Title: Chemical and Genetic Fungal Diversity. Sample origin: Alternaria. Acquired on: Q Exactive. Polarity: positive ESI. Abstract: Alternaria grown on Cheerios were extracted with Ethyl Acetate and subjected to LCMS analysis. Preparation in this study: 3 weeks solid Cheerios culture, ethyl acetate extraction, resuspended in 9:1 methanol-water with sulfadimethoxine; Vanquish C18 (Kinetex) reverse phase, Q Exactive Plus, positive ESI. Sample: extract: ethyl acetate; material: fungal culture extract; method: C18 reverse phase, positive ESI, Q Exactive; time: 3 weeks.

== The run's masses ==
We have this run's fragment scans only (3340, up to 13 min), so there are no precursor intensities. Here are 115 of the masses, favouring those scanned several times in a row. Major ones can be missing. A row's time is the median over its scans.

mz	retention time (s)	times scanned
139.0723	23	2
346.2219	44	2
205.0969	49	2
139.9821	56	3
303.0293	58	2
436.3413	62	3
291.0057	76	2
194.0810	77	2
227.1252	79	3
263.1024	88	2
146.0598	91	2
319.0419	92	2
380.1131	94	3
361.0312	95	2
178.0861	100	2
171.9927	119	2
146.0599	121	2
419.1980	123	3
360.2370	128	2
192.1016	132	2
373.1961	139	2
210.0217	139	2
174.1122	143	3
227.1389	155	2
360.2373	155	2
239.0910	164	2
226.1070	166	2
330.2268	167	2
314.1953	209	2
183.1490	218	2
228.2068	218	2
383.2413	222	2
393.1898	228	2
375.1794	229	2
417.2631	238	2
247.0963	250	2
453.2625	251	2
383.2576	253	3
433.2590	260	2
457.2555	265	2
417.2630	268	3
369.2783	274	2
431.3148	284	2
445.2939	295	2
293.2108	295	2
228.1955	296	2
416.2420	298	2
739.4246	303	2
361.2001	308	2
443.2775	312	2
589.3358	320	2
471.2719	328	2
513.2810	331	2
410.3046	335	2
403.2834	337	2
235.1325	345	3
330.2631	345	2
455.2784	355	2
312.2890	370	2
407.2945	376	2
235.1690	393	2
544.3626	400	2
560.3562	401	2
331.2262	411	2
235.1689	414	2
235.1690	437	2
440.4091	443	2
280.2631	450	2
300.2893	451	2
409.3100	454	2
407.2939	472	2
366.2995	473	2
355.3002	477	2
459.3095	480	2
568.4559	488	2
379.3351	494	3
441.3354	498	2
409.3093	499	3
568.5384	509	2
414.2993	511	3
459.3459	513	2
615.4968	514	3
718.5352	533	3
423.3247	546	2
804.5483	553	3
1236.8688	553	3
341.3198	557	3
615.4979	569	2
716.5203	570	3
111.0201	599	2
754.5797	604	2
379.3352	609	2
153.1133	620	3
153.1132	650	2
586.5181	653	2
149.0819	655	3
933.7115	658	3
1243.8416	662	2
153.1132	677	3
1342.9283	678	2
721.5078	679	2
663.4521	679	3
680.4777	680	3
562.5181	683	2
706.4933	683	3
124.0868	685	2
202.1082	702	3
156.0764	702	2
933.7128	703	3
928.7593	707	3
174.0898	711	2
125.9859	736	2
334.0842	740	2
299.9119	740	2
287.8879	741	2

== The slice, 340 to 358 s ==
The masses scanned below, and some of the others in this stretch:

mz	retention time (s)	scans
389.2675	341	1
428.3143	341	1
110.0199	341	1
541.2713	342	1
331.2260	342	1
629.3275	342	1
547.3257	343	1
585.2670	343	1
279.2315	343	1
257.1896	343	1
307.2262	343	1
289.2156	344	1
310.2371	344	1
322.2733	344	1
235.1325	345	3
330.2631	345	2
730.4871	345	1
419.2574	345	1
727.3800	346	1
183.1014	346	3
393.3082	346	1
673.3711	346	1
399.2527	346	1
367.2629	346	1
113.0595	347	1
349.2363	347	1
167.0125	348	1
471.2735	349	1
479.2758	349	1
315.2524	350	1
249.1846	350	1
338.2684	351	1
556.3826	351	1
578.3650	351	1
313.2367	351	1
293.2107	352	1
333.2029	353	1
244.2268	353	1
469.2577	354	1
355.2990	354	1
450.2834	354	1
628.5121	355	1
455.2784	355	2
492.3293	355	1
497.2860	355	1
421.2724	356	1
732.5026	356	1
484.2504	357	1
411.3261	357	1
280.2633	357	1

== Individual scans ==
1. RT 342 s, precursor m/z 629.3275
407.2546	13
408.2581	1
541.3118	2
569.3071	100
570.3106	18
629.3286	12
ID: Tentative composition C31H50KN4O7+. Another ion of the same compound would help confirm this.

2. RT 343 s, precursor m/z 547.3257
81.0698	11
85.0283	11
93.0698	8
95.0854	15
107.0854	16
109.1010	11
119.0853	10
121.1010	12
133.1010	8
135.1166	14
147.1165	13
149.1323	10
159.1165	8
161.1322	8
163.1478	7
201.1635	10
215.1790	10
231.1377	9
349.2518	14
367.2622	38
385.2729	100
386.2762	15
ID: C31H47O8+; most likely C31H46O8 as [M+H]+. No structure assigned.

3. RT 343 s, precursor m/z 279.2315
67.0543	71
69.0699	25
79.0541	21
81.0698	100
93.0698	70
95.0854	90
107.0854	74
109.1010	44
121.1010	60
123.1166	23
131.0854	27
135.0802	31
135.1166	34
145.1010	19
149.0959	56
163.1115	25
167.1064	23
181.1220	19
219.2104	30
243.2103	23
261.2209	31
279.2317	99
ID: Ion formula C18H31O2+; adduct and structure open. Class: Fatty Acyls.

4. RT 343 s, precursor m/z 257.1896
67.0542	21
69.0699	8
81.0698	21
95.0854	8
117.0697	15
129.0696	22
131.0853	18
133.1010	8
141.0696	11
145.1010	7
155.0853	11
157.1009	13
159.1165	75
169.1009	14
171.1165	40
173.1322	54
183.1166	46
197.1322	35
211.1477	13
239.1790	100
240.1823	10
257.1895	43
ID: Ion formula C18H25O+; adduct and structure open.

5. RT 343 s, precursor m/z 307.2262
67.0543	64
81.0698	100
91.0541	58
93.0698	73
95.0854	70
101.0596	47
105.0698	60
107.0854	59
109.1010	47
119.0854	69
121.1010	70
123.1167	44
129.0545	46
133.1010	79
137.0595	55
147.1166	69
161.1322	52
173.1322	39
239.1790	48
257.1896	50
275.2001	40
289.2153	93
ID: Ion formula C19H31O3+; adduct and structure open.

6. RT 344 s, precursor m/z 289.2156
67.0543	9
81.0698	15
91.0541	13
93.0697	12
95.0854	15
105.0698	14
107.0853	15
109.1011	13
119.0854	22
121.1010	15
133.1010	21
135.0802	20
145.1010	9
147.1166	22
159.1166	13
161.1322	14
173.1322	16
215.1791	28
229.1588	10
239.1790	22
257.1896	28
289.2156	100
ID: Ion formula C19H29O2+; adduct and structure open.

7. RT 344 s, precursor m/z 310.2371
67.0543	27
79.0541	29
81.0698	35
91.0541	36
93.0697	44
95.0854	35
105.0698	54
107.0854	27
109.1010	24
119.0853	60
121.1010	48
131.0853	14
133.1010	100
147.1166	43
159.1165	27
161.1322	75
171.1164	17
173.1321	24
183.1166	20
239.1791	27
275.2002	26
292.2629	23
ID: Ion formula C18H32NO3+; adduct and structure open.

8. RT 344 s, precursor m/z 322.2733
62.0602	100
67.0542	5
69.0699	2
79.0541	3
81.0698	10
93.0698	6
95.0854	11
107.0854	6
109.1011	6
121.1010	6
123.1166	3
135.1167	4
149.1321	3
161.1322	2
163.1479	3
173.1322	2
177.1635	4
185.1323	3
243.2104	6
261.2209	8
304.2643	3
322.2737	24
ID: A weak lead: NAE 18:3, C20H35NO2, [M+H]+.

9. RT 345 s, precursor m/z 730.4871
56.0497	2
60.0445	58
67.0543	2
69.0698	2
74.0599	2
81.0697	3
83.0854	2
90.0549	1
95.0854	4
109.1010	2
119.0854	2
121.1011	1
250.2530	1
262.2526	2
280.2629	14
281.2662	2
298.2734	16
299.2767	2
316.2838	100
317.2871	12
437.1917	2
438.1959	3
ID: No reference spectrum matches. Formula candidates: C42H68NO9+ 0.63. The first would be C42H67NO9 as [M+H]+. Small ions: 60.0445 C2H6NO+.

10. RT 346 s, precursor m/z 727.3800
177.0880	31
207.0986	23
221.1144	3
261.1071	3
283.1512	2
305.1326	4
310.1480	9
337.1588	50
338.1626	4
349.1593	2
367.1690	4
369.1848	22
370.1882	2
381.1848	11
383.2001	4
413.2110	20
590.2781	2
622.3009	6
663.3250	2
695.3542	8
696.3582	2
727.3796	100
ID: Tentative composition C27H52N12NaO10+.
Candidates for C27H52N12O10 [M+Na]+, with the chance of each: COCN(COC)c1nc(N(COC)COC)nc(N(COC)CN(COC)c2nc(N(COC)COC)nc(N(COC)COC)n2)n1 (0.46); none of these (0.54)

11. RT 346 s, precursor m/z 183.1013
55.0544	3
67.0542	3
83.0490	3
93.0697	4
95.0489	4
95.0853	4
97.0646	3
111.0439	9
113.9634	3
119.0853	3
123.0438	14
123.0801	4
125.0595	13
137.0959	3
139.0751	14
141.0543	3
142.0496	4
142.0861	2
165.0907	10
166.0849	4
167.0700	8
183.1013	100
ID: C10H15O3+; most likely C10H14O3 as [M+H]+. No structure assigned.

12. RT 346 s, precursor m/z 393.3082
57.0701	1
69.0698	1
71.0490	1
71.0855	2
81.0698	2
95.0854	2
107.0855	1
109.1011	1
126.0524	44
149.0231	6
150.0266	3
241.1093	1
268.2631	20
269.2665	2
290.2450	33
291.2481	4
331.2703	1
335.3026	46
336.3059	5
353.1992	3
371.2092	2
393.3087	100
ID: Likely Myristamidopropyl betaine, CCCCCCCCCCCCCC(=O)NCCC[N+](C)(C)CC(=O)[O-] or a close isomer (C21H42N2O3, [M+Na]+).

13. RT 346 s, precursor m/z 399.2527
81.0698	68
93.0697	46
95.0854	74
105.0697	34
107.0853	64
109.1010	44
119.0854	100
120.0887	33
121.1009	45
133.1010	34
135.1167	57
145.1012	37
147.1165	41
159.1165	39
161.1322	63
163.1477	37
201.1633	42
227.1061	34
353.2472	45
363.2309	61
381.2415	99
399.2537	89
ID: Level 3: related to the [M+H-H2O]+ ion of terpestacin, CC1=CCC2(C)C(=O)C(O)=C(C(C)CO)C2CC=C(C)C(O)CCC(C)=CCC1, with +O -H2 (+13.9793 Da). That gives C25H35O4+. Reads as CH2 oxidized to a carbonyl. The formula is firmer than the structure.

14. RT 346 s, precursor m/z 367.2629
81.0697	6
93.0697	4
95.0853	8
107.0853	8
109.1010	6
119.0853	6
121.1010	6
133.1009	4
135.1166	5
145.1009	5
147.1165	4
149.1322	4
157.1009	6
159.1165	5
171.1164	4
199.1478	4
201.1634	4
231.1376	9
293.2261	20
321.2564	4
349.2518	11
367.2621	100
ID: Ion formula C25H35O2+; adduct and structure open.

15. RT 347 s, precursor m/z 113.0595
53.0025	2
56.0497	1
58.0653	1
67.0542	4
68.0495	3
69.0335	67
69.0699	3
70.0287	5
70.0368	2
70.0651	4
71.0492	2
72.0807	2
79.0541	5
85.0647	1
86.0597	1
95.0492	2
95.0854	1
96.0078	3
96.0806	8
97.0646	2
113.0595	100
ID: [M+H-H2O]+ of C6H10O3; best candidate, uncertain: (Hydroxyethyl)methacrylate, C=C(C)C(=O)OCCO.
Candidates for C6H10O3 [M+H-H2O]+, with the chance of each: (Hydroxyethyl)methacrylate, C=C(C)C(=O)OCCO (0.67); none of these (0.33)

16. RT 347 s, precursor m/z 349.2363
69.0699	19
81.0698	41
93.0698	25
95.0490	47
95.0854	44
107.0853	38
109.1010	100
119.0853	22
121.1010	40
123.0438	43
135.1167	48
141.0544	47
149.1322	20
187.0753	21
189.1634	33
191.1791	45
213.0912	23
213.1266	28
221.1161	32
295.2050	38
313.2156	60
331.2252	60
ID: Ion formula C21H33O4+; adduct and structure open. Class: Prenol lipids.

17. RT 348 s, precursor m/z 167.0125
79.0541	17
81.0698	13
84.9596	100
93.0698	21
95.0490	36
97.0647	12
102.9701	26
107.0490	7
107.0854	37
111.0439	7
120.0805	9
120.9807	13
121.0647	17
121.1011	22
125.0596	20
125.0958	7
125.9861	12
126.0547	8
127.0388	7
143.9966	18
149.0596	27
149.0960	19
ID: Likely calcium adduct ion: CaC5H7N2O2+.

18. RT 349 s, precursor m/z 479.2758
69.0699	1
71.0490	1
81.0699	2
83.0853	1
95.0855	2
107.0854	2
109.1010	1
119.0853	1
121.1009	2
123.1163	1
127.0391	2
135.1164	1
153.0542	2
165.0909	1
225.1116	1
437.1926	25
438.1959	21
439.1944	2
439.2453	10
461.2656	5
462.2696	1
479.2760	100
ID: Ion formula C28H40NaO5+; adduct and structure open. Another ion of the same compound would help confirm this.

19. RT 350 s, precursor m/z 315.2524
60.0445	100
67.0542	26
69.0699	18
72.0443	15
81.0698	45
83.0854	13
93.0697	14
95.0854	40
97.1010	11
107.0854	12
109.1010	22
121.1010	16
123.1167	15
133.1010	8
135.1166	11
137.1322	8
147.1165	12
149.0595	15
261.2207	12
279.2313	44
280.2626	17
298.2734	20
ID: Ion formula C18H35O4+; adduct and structure open.

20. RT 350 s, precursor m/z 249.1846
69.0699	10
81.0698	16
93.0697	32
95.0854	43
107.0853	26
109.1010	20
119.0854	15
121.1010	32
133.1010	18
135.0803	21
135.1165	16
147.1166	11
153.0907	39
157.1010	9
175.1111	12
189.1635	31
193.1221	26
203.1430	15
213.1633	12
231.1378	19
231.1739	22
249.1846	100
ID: Ion formula C16H25O2+; adduct and structure open.

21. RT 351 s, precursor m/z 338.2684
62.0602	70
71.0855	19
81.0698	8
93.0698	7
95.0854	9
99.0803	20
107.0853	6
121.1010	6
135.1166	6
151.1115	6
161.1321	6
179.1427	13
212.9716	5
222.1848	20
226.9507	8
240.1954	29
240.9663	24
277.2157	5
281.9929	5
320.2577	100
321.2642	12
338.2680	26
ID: Likely the lipid NAE 18:3;O (C20H35NO3, [M+H]+).

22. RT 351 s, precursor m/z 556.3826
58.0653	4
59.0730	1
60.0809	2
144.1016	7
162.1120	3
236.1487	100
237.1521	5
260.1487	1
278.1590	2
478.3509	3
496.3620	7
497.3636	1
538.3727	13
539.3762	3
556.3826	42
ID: Formula C30H53NO8 ([M+H]+), rings plus double bonds: 5. No structure assigned.

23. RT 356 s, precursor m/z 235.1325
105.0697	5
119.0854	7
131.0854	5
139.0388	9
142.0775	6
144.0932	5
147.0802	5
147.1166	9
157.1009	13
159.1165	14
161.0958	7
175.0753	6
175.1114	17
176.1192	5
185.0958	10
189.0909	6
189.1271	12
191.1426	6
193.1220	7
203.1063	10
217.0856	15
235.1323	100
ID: C14H19O3+; most likely C14H18O3 as [M+H]+. No structure assigned. Class: Pyrans.
Candidates for C14H18O3 [M+H]+, with the chance of each: Phomenin B, CC=C(C)C=C(C)c1cc(OC)c(C)c(=O)o1 (0.28); CC=C(C)C=C(C)c1oc(=O)cc(OC)c1C (0.14); CCC=C(C)C=Cc1cc(OC)c(C)c(=O)o1 (0.04); none of these (0.54)

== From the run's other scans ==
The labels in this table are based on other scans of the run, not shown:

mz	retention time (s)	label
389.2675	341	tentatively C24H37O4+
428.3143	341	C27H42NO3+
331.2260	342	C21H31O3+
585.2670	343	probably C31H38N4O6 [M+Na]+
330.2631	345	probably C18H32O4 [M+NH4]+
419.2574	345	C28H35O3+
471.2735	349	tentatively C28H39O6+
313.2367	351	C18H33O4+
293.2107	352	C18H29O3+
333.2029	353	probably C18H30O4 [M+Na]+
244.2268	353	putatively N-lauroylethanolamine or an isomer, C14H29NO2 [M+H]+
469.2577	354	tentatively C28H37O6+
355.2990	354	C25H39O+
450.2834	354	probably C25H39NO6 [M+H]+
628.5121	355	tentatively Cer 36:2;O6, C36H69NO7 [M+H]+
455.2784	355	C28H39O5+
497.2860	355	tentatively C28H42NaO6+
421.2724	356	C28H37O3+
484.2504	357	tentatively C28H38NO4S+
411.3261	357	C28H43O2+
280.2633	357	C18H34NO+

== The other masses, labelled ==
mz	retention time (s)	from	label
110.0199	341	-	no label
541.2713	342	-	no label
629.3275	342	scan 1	tentatively C31H50KN4O7+
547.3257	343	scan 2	probably C31H46O8 [M+H]+
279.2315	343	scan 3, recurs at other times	C18H31O2+ (perhaps background, or a peak's tail)
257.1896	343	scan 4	C18H25O+
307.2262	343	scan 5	C19H31O3+
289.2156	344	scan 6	C19H29O2+
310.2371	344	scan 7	C18H32NO3+
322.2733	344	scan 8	tentatively NAE 18:3, C20H35NO2 [M+H]+
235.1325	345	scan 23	probably C14H18O3 [M+H]+
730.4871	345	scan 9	no label
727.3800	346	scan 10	tentatively C27H52N12NaO10+
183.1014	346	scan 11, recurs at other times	probably C10H14O3 [M+H]+ (perhaps background, or a peak's tail)
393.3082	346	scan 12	likely Myristamidopropyl betaine or an isomer, C21H42N2O3 [M+Na]+, usually a lab contaminant
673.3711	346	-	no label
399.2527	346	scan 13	C25H35O4+
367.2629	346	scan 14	C25H35O2+
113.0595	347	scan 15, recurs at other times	tentatively (Hydroxyethyl)methacrylate, C6H10O3 [M+H-H2O]+, usually a lab contaminant (perhaps background, or a peak's tail)
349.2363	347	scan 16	C21H33O4+
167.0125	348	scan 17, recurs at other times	probably a calcium adduct ion (perhaps background, or a peak's tail)
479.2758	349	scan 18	probably C28H40NaO5+
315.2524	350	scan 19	C18H35O4+
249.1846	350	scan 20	C16H25O2+
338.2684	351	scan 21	likely NAE 18:3;O, C20H35NO3 [M+H]+
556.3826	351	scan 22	probably C30H53NO8 [M+H]+
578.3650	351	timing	probably [M+Na]+ of the molecule that gives 556.3826 (C30H53NO8)
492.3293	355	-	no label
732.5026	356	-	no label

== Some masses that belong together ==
- At 351 s, 2 masses probably come from one molecule, C30H53NO8: 556.3826 [M+H]+ and 578.3650 [M+Na]+.